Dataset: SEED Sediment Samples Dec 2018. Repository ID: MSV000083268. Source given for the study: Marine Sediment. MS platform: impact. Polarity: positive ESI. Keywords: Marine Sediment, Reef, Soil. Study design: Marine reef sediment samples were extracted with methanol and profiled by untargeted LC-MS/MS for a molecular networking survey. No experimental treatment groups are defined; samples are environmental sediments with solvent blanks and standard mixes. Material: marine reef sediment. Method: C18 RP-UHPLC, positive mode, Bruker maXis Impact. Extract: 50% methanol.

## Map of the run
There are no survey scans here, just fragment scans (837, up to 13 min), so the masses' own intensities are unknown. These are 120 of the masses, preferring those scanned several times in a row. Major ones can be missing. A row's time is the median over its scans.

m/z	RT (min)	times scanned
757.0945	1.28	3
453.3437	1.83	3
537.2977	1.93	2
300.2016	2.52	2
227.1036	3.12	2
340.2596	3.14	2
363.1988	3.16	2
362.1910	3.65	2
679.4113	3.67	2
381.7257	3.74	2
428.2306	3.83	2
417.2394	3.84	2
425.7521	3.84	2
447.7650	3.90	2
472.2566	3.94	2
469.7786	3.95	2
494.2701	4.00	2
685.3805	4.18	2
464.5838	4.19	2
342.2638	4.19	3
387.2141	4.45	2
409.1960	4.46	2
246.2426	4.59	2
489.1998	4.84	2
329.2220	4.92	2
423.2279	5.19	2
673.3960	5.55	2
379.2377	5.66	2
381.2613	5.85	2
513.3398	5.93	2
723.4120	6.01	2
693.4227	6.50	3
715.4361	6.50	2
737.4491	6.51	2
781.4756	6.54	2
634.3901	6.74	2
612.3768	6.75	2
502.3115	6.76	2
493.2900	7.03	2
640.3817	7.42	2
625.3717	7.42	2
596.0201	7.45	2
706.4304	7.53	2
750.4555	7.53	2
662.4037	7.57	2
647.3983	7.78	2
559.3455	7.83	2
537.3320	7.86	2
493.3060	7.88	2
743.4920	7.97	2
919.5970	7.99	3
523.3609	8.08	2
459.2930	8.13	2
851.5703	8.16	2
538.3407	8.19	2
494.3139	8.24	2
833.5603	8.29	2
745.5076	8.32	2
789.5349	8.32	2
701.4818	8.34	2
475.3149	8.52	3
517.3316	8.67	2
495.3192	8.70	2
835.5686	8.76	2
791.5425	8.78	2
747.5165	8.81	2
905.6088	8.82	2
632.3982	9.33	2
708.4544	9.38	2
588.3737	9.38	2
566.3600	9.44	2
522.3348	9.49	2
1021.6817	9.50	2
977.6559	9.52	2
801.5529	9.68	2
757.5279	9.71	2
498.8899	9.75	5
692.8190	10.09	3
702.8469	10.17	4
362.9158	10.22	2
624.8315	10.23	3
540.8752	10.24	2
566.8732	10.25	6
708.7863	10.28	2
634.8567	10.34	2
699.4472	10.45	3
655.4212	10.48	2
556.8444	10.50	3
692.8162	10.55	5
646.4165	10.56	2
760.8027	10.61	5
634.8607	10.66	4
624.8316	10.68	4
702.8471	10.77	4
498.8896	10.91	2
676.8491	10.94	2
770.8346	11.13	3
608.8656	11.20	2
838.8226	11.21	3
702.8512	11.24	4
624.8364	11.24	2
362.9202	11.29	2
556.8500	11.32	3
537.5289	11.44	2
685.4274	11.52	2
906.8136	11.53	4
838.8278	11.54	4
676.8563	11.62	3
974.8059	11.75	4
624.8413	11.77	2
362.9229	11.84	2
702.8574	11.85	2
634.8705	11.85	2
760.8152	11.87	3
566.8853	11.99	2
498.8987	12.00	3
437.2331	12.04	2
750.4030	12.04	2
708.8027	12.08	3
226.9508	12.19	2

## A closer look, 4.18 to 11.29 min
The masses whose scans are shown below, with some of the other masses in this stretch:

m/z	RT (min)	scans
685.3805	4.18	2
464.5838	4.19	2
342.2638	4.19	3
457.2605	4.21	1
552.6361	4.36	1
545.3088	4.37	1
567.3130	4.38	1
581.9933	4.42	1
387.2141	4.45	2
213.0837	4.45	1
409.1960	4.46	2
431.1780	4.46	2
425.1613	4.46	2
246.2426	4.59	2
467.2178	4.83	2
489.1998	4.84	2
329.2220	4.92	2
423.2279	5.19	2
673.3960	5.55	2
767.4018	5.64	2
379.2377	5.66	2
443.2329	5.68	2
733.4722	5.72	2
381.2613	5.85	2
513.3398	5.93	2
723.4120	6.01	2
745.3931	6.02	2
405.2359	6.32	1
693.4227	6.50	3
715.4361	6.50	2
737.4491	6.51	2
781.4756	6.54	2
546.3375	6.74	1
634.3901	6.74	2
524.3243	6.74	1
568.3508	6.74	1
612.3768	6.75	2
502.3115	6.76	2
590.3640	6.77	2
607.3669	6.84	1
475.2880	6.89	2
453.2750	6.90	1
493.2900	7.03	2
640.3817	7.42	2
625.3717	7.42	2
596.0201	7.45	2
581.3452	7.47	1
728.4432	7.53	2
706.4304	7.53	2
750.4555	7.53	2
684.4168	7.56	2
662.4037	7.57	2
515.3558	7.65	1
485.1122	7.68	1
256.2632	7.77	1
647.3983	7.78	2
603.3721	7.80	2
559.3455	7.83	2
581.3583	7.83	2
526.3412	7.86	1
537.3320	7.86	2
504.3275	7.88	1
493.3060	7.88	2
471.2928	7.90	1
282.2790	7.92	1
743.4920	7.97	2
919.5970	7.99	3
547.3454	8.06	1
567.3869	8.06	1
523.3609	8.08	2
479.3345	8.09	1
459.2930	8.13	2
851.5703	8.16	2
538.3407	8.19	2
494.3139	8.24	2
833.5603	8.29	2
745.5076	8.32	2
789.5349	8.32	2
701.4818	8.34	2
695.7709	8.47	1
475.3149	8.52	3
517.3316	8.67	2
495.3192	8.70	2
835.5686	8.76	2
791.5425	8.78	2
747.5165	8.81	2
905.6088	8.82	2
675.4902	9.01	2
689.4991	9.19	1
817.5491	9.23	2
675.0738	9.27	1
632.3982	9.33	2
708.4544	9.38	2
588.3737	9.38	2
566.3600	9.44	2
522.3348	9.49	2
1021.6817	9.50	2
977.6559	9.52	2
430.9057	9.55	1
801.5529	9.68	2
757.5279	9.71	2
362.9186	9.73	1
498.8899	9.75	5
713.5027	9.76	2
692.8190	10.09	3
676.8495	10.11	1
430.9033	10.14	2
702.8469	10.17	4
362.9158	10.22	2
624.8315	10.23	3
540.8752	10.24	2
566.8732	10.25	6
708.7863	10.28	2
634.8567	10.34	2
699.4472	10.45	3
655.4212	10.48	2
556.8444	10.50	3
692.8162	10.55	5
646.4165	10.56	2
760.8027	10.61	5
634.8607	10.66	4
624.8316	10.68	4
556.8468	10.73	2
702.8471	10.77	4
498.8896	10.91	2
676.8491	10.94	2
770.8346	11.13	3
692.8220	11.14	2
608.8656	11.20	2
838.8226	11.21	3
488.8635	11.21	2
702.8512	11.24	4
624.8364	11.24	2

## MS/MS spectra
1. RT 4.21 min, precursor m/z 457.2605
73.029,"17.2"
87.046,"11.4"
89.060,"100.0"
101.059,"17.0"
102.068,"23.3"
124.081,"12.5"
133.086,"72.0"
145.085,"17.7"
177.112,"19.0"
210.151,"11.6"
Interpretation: Small ions: 133.086 C6H13O3+, 89.060 C4H9O2+. Possible markers: 133.086 (polyethylene glycol unit), 89.060 (polyethylene glycol unit).

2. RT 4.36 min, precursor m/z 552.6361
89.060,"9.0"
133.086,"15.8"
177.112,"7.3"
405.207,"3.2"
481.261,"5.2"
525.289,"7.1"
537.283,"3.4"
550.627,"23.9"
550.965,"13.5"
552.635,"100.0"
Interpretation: Small ions: 133.086 C6H13O3+, 89.060 C4H9O2+. Possible markers: 133.086 (polyethylene glycol unit), 89.060 (polyethylene glycol unit).

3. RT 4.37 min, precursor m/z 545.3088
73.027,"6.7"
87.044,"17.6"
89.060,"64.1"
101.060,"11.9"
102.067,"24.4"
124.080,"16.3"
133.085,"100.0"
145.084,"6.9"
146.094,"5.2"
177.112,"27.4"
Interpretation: Small ions: 101.060 C5H9O2+, 89.060 C4H9O2+, 87.044 C4H7O2+. Possible markers: 89.060 (polyethylene glycol unit).

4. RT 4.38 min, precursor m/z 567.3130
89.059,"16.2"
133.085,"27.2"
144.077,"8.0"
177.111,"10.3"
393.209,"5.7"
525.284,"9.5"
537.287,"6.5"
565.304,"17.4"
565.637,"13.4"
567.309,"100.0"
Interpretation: Small ions: 144.077 C5H10N3O2+, 133.085 C6H13O3+, 89.059 C4H9O2+. Possible markers: 133.085 (polyethylene glycol unit), 89.059 (polyethylene glycol unit).

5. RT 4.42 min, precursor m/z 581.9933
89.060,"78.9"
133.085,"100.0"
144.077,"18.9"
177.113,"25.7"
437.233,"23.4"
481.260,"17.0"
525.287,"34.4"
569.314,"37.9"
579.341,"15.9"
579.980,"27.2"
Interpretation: Small ions: 89.060 C4H9O2+. Possible markers: 89.060 (polyethylene glycol unit).

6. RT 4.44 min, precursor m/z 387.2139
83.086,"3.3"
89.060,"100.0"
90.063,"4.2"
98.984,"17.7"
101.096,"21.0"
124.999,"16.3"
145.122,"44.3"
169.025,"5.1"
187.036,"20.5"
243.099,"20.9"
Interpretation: Likely bis[2-(2-butoxyethoxy)ethyl] hydrogen phosphate, CCCCOCCOCCOP(=O)(O)OCCOCCOCCCC (C16H35O8P, [M+H]+). (p = 0.70).
Annotated peaks:
- 89.060: C4H9O2+
- 98.984: H4O4P+
- 101.096: C6H13O+
- 124.999: C2H6O4P+
- 145.122: C8H17O2+
- 169.025: C4H10O5P+
- 187.036: C4H12O6P+
- 243.099: C8H20O6P+ (loss of C8H16O2)
Candidates for C16H35O8P [M+H]+, with the chance of each:
- bis[2-(2-butoxyethoxy)ethyl] hydrogen phosphate, CCCCOCCOCCOP(=O)(O)OCCOCCOCCCC 0.70
- something else 0.30

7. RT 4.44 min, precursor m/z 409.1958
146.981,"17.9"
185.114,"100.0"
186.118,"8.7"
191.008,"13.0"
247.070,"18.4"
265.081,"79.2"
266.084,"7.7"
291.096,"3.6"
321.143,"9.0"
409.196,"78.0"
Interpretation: Appears at about the same time as scan 6, and together they fit one molecule, C16H35O8P, as [M+H]+ there and [M+Na]+ here. [M+Na]+ of C16H35O8P; best candidate, uncertain: bis[2-(2-butoxyethoxy)ethyl] hydrogen phosphate, CCCCOCCOCCOP(=O)(O)OCCOCCOCCCC. (p = 0.69).
Annotated peaks:
- 146.981: C2H5NaO4P+
- 185.114: C8H18NaO3+
- 191.008: C4H9NaO5P+
- 247.070: C8H17NaO5P+ (loss of C8H18O3)
- 265.081: C8H19NaO6P+ (loss of C8H16O2)
- 321.143: C12H27NaO6P+ (loss of C4H8O2)
- 409.196: precursor
Candidates for C16H35O8P [M+Na]+, with the chance of each:
- bis[2-(2-butoxyethoxy)ethyl] hydrogen phosphate, CCCCOCCOCCOP(=O)(O)OCCOCCOCCCC 0.69
- something else 0.31

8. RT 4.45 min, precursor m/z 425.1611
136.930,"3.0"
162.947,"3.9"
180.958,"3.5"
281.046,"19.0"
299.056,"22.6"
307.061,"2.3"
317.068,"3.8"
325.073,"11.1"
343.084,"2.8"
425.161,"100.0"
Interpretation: Reads as metal adduct ion. (p = 0.51)

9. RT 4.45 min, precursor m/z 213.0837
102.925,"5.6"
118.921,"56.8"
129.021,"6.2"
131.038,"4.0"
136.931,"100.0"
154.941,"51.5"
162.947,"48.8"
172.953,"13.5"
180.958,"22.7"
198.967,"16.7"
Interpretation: Reads as inorganic or metal-containing ion. (p = 0.80)

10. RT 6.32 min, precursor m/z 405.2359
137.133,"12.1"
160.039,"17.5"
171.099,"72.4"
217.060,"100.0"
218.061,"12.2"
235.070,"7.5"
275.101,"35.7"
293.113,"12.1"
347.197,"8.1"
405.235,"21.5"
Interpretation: C18H39NaO6P+; most likely C18H39O6P as [M+Na]+. No structure assigned. (p = 0.77).
Annotated peaks:
- 137.133: C10H17+
- 171.099: C7H16NaO3+
- 217.060: C7H15NaO4P+ (loss of C11H24O2)
- 235.070: C7H17NaO5P+ (loss of C11H22O)
- 275.101: C10H21NaO5P+ (loss of C8H18O)
- 405.235: precursor

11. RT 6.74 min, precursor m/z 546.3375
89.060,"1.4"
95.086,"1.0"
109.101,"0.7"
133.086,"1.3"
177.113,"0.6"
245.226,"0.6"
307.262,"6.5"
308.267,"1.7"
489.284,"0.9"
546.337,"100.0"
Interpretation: Small ions: 133.086 C6H13O3+, 109.101 C8H13+, 89.060 C4H9O2+. Possible markers: 133.086 (polyethylene glycol unit), 89.060 (polyethylene glycol unit).

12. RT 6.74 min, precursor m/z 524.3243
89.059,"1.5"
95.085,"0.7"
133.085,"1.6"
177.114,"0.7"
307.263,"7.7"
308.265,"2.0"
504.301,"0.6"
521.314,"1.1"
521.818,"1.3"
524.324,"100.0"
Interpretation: Small ions: 95.085 C7H11+, 89.059 C4H9O2+. Possible markers: 89.059 (polyethylene glycol unit).

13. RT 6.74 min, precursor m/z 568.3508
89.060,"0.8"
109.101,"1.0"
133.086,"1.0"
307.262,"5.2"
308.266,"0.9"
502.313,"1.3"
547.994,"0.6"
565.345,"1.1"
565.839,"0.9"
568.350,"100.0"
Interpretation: Small ions: 133.086 C6H13O3+, 109.101 C8H13+, 89.060 C4H9O2+. Possible markers: 133.086 (polyethylene glycol unit).

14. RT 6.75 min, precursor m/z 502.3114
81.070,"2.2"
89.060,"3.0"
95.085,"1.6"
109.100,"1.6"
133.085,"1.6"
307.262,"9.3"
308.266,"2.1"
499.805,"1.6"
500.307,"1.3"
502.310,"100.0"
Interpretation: Small ions: 133.085 C6H13O3+, 95.085 C7H11+, 89.060 C4H9O2+, 81.070 C6H9+. Possible markers: 133.085 (polyethylene glycol unit), 89.060 (polyethylene glycol unit).

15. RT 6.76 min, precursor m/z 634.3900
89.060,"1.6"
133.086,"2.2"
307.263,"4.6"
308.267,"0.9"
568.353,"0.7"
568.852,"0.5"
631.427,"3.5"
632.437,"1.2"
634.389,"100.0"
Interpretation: Small ions: 133.086 C6H13O3+, 89.060 C4H9O2+. Possible markers: 133.086 (polyethylene glycol unit), 89.060 (polyethylene glycol unit).

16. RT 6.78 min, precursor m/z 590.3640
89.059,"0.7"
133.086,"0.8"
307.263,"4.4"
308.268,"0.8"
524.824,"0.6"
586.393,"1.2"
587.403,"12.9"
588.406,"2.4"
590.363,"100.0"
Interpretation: Small ions: 133.086 C6H13O3+, 89.059 C4H9O2+.

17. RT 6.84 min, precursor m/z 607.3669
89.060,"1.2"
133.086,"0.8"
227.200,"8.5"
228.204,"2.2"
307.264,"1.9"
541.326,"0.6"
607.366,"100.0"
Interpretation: Small ions: 133.086 C6H13O3+, 89.060 C4H9O2+.

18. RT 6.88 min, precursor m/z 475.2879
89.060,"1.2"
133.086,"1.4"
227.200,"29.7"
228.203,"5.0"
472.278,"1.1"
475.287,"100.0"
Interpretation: Formula candidates: C22H44NaO9+, score 0.16; C28H43O4S+, score 0.16.

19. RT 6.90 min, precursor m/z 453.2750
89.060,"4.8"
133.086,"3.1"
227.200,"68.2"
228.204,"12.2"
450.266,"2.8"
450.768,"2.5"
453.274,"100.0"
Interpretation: Small ions: 89.060 C4H9O2+. Formula candidates: C27H37N2O4+, score 0.24.

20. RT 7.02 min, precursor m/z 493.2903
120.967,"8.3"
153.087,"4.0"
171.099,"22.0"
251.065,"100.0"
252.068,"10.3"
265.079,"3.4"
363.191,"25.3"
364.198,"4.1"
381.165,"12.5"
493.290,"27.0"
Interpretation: C22H47NaO8P+; most likely C22H47O8P as [M+Na]+. No structure assigned. (p = 0.82).
Annotated peaks:
- 171.099: C7H16NaO3+
- 251.065: C7H17NaO6P+
- 363.191: C15H33NaO6P+ (loss of C7H14O2)
- 381.165: C14H31NaO8P+ (loss of C8H16)
- 493.290: precursor

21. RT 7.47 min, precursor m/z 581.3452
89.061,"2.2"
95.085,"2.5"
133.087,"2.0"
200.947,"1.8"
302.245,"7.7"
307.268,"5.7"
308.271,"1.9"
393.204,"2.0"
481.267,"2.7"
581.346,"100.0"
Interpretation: Small ions: 95.085 C7H11+.

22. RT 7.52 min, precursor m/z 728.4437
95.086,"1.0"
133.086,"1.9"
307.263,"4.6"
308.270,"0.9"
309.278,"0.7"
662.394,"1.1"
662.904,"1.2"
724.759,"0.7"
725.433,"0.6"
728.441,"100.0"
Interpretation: Small ions: 133.086 C6H13O3+. Possible markers: 133.086 (polyethylene glycol unit). Formula candidates: C34H66NO15+, score 0.11.

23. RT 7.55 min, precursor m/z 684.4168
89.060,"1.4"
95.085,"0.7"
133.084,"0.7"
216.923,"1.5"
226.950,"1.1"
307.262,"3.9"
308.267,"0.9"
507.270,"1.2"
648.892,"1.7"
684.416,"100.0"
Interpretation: Small ions: 95.085 C7H11+, 89.060 C4H9O2+. Possible markers: 89.060 (polyethylene glycol unit).

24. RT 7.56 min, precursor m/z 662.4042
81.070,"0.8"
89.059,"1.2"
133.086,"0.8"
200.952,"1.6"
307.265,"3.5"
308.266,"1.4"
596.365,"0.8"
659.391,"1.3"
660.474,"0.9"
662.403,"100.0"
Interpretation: Small ions: 133.086 C6H13O3+, 89.059 C4H9O2+, 81.070 C6H9+. Possible markers: 133.086 (polyethylene glycol unit), 89.059 (polyethylene glycol unit).

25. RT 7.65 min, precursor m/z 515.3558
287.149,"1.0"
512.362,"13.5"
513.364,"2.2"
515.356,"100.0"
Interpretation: Best ion formula, uncertain: C26H52NaO8+. A better scan would help confirm this.

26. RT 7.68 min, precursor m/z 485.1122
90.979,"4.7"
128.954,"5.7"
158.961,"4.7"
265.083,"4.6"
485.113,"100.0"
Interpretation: Best ion formula, uncertain: C23H21F3N2NaO3S+. This ion alone may not settle the call.

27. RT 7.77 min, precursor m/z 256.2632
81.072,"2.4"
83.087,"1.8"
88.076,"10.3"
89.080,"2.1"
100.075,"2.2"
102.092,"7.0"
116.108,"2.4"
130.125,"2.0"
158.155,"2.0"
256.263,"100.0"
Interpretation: [M+H]+ of C16H33NO; a weak lead is amylamine-C11:0, CCCCCCCCCCC(=O)NCCCCC or something close to it. (p = 0.69). Class: Fatty Acyls. A better scan would help confirm this.
Annotated peaks:
- 88.076: C4H10NO+ (loss of C12H24)
- 102.092: C5H12NO+ (loss of C11H22)
- 256.263: precursor

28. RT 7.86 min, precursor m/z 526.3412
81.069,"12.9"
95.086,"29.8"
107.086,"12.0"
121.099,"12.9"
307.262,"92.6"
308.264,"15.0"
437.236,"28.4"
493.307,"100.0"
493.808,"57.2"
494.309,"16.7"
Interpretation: Small ions: 107.086 C8H11+.

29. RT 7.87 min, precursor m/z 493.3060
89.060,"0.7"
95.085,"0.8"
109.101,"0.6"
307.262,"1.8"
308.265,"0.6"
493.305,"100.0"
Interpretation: Best ion formula, uncertain: C30H41N2O4+. A better scan would help confirm this. (p = 0.76).
Annotated peaks:
- 95.085: C7H11+
- 109.101: C8H13+
- 307.262: C20H35O2+ (loss of C10H6N2O2)
- 493.305: precursor

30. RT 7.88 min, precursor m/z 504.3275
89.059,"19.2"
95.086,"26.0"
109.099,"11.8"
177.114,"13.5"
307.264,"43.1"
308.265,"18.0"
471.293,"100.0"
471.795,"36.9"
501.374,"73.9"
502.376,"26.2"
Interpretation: Small ions: 95.086 C7H11+, 89.059 C4H9O2+. Possible markers: 89.059 (polyethylene glycol unit).

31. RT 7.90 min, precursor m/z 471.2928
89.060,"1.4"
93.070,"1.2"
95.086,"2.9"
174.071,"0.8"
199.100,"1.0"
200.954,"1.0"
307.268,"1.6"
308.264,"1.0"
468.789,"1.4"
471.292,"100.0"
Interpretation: Small ions: 95.086 C7H11+, 93.070 C7H9+, 89.060 C4H9O2+. Possible markers: 89.060 (polyethylene glycol unit).

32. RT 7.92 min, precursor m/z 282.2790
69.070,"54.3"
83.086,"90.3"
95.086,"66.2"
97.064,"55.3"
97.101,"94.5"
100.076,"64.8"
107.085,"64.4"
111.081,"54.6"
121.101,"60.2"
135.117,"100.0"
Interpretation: A weak lead: FA 18:1 amide, C18H35NO, [M+H]+. (p = 0.51).
Annotated peaks:
- 69.070: C5H9+
- 83.086: C6H11+ (loss of C12H25NO)
- 95.086: C7H11+ (loss of C11H25NO)
- 97.064: C6H9O+ (loss of C12H27N)
- 97.101: C7H13+ (loss of C11H23NO)
- 100.076: C5H10NO+ (loss of C13H26)
- 107.085: C8H11+
- 111.081: C7H11O+ (loss of C11H25N)
- 121.101: C9H13+
- 135.117: C10H15+

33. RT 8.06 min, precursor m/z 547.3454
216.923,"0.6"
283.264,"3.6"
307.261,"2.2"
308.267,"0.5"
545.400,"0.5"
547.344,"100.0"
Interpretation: Formula candidates: C26H52NaO10+, score 0.24.

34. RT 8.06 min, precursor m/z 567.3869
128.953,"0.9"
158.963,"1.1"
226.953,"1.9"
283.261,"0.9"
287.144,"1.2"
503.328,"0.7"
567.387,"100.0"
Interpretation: Best ion formula, uncertain: C30H56NaO8+.

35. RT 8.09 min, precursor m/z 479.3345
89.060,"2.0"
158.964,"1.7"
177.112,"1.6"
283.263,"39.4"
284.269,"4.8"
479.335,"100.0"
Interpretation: Small ions: 89.060 C4H9O2+. Formula candidates: C26H48NaO6+, score 0.09.

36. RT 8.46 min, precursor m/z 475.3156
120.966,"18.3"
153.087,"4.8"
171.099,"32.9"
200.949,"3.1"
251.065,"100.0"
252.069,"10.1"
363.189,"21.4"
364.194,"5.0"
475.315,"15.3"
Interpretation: C23H49NaO6P+; most likely C23H49O6P as [M+Na]+. No structure assigned. (p = 0.79). Class: Organic phosphoric acids and derivatives.
Annotated peaks:
- 171.099: C7H16NaO3+
- 251.065: C7H17NaO6P+
- 363.189: C15H33NaO6P+ (loss of C8H16)
- 475.315: precursor

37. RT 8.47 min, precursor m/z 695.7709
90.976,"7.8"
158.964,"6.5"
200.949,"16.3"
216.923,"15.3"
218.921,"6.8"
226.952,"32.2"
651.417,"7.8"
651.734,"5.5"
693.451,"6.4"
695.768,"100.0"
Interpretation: Reads as inorganic or metal-containing ion. (p = 0.80)

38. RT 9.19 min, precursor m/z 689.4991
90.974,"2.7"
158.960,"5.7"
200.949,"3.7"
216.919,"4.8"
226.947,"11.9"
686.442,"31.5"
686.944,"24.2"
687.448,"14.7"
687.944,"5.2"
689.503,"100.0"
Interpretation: Reads as inorganic or metal-containing ion. (p = 0.80)

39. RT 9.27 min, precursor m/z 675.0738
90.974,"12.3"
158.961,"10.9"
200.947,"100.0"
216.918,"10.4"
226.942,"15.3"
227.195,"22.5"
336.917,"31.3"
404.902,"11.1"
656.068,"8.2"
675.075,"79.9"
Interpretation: Reads as inorganic or metal-containing ion. (p = 0.80)

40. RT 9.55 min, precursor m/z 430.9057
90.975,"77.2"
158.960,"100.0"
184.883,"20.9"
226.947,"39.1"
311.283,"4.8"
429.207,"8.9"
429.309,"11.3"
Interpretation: Reads as inorganic or metal-containing ion. (p = 0.80)

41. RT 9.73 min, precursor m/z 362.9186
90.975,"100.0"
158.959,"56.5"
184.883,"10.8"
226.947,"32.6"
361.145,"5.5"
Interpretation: Reads as inorganic or metal-containing ion. (p = 0.80)

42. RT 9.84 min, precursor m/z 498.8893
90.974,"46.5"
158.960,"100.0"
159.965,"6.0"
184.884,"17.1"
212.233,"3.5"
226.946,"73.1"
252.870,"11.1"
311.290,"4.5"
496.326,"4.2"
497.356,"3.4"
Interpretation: Reads as inorganic or metal-containing ion. (p = 0.80)

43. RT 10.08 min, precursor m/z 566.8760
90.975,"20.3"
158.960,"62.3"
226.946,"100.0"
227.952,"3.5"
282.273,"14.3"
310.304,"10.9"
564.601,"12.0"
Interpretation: Reads as inorganic or metal-containing ion. (p = 0.80)

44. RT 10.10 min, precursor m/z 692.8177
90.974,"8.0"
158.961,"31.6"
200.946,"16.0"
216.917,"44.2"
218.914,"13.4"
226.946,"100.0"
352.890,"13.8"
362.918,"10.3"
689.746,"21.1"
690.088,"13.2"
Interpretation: Reads as inorganic or metal-containing ion. (p = 0.80)

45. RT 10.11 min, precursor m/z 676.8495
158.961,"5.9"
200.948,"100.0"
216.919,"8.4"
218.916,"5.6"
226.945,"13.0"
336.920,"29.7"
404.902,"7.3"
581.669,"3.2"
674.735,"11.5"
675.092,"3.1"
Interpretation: Reads as inorganic or metal-containing ion. (p = 0.80)

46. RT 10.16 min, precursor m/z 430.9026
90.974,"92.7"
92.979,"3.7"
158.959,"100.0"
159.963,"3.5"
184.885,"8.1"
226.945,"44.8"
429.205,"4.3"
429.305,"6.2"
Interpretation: Reads as inorganic or metal-containing ion. (p = 0.80)

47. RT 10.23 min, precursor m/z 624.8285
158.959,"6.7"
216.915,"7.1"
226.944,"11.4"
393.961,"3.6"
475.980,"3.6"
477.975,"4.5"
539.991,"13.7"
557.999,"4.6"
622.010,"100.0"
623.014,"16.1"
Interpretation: Reads as inorganic or metal-containing ion. (p = 0.80)

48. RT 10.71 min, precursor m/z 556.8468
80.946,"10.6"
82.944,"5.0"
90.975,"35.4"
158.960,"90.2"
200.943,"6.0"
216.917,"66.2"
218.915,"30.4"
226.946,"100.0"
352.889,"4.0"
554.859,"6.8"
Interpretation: Reads as inorganic or metal-containing ion. (p = 0.80)

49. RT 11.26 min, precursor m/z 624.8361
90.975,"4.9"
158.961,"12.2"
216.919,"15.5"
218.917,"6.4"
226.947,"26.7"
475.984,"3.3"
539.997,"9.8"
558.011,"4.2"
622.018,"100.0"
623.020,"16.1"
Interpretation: Reads as inorganic or metal-containing ion. (p = 0.80)

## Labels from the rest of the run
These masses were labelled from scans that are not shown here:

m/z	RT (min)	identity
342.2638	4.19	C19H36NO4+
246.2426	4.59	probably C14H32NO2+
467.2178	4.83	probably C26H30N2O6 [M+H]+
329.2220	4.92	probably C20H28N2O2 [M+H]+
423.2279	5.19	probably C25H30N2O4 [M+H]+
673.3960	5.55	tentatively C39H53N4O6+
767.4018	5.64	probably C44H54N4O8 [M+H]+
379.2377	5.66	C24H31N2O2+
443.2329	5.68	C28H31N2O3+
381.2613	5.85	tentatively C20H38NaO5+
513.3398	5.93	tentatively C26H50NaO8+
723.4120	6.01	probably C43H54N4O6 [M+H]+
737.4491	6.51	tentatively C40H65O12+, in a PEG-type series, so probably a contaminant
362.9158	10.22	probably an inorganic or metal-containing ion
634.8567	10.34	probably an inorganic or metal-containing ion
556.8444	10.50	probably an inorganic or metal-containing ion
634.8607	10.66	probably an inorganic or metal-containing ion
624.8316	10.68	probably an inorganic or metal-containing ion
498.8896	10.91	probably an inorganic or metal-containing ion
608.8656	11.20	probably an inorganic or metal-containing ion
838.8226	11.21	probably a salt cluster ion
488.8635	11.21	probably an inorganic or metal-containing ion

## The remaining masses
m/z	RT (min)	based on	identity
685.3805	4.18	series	probably an ethoxylated polymer, in a series with steps of C2H4O
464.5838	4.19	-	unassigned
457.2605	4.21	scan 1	unassigned
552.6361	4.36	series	probably an ethoxylated polymer, in a series with steps of C2H4O
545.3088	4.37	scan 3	unassigned
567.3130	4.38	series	probably an ethoxylated polymer, in a series with steps of C2H4O
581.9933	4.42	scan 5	unassigned
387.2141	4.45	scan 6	likely bis[2-(2-butoxyethoxy)ethyl] hydrogen phosphate, C16H35O8P [M+H]+, usually a lab contaminant
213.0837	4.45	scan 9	probably an inorganic or metal-containing ion
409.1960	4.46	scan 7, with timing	probably [M+Na]+ of the molecule that gives 387.2141 (C16H35O8P), usually a lab contaminant
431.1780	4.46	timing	probably [M+2Na-H]+ of the molecule that gives 387.2141 (C16H35O8P), usually a lab contaminant
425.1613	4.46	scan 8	probably a metal adduct ion
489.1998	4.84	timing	probably [M+Na]+ of the molecule that gives 467.2178 (C26H30N2O6)
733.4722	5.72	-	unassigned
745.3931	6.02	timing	probably [M+Na]+ of the molecule that gives 723.4120 (C43H54N4O6)
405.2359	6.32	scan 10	probably C18H39O6P [M+Na]+
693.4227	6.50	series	probably an ethoxylated polymer, in a series with steps of C2H4O
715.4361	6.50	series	probably an ethoxylated polymer, in a series with steps of C2H4O
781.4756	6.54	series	probably an ethoxylated polymer, in a series with steps of C2H4O
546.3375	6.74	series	probably an ethoxylated polymer, in a series with steps of C2H4O
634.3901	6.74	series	probably an ethoxylated polymer, in a series with steps of C2H4O
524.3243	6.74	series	probably an ethoxylated polymer, in a series with steps of C2H4O
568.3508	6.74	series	probably an ethoxylated polymer, in a series with steps of C2H4O
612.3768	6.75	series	probably an ethoxylated polymer, in a series with steps of C2H4O
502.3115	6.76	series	probably an ethoxylated polymer, in a series with steps of C2H4O
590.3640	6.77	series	probably an ethoxylated polymer, in a series with steps of C2H4O
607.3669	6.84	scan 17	unassigned
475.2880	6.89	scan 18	unassigned
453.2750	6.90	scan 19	unassigned
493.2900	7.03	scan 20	probably C22H47O8P [M+Na]+
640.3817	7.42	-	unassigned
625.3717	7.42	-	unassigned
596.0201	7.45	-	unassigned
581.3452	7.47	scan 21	unassigned
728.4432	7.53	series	probably an ethoxylated polymer, in a series with steps of C2H4O
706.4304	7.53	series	probably an ethoxylated polymer, in a series with steps of C2H4O
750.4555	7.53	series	probably an ethoxylated polymer, in a series with steps of C2H4O
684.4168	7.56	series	probably an ethoxylated polymer, in a series with steps of C2H4O
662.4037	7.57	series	probably an ethoxylated polymer, in a series with steps of C2H4O
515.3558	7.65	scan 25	tentatively C26H52NaO8+
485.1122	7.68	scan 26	tentatively C23H21F3N2NaO3S+
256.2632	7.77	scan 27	tentatively amylamine-C11:0 or an isomer, C16H33NO [M+H]+
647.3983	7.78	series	probably an ethoxylated polymer, in a series with steps of C2H4O
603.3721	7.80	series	probably an ethoxylated polymer, in a series with steps of C2H4O
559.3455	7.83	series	probably an ethoxylated polymer, in a series with steps of C2H4O
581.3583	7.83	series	probably an ethoxylated polymer, in a series with steps of C2H4O
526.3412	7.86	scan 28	unassigned
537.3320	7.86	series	probably an ethoxylated polymer, in a series with steps of C2H4O
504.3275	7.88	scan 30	unassigned
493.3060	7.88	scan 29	tentatively C30H41N2O4+
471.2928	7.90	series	probably an ethoxylated polymer, in a series with steps of C2H4O
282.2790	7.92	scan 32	tentatively FA 18:1 amide, C18H35NO [M+H]+, usually a lab contaminant
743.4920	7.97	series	probably an ethoxylated polymer, in a series with steps of C2H4O
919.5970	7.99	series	probably an ethoxylated polymer, in a series with steps of C2H4O
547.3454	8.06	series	probably an ethoxylated polymer, in a series with steps of C2H4O
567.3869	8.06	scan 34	tentatively C30H56NaO8+
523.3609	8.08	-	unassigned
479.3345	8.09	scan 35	unassigned
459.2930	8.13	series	probably an ethoxylated polymer, in a series with steps of C2H4O
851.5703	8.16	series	probably an ethoxylated polymer, in a series with steps of C2H4O
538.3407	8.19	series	probably an ethoxylated polymer, in a series with steps of C2H4O
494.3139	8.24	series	probably an ethoxylated polymer, in a series with steps of C2H4O
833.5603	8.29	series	probably an ethoxylated polymer, in a series with steps of C2H4O
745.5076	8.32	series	probably an ethoxylated polymer, in a series with steps of C2H4O
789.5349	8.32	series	probably an ethoxylated polymer, in a series with steps of C2H4O
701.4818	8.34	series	probably an ethoxylated polymer, in a series with steps of C2H4O
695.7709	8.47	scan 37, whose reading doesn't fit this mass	unassigned
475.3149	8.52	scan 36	probably C23H49O6P [M+Na]+
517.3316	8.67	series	probably an ethoxylated polymer, in a series with steps of C2H4O
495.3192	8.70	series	probably an ethoxylated polymer, in a series with steps of C2H4O
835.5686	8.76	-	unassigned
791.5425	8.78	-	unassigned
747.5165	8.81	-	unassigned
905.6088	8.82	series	probably an ethoxylated polymer, in a series with steps of C2H4O
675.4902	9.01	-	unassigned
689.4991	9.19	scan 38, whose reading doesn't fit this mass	unassigned
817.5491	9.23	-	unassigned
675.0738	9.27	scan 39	probably an inorganic or metal-containing ion
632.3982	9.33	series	probably an ethoxylated polymer, in a series with steps of C2H4O
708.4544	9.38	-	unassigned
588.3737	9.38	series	probably an ethoxylated polymer, in a series with steps of C2H4O
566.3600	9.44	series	probably an ethoxylated polymer, in a series with steps of C2H4O
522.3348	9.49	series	probably an ethoxylated polymer, in a series with steps of C2H4O
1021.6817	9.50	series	probably an ethoxylated polymer, in a series with steps of C2H4O
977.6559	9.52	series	probably an ethoxylated polymer, in a series with steps of C2H4O
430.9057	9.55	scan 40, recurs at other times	probably an inorganic or metal-containing ion (perhaps background, or a peak's tail)
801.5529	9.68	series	probably an ethoxylated polymer, in a series with steps of C2H4O
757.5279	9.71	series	probably an ethoxylated polymer, in a series with steps of C2H4O
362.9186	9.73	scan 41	probably an inorganic or metal-containing ion
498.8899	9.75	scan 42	probably an inorganic or metal-containing ion
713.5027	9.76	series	probably an ethoxylated polymer, in a series with steps of C2H4O
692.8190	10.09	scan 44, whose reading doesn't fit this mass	unassigned
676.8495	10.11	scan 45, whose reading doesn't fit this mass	unassigned
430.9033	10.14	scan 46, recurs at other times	probably an inorganic or metal-containing ion (perhaps background, or a peak's tail)
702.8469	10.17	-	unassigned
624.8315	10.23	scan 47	probably an inorganic or metal-containing ion
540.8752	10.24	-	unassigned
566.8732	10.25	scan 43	probably an inorganic or metal-containing ion
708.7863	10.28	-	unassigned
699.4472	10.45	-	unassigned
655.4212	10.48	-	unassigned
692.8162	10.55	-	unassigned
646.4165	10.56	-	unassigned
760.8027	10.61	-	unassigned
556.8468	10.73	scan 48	probably an inorganic or metal-containing ion
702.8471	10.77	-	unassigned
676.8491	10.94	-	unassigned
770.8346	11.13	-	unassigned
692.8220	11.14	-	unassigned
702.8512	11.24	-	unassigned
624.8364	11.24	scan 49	probably an inorganic or metal-containing ion

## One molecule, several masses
- At 4.45 min, 3 masses probably come from one molecule, likely bis[2-(2-butoxyethoxy)ethyl] hydrogen phosphate (C16H35O8P), usually a lab contaminant: 387.2141 [M+H]+, 409.1960 [M+Na]+ and 431.1780 [M+2Na-H]+.
- At 4.83 min, 2 masses probably come from one molecule, C26H30N2O6: 467.2178 [M+H]+ and 489.1998 [M+Na]+.
- At 6.01 min, 2 masses probably come from one molecule, C43H54N4O6: 723.4120 [M+H]+ and 745.3931 [M+Na]+.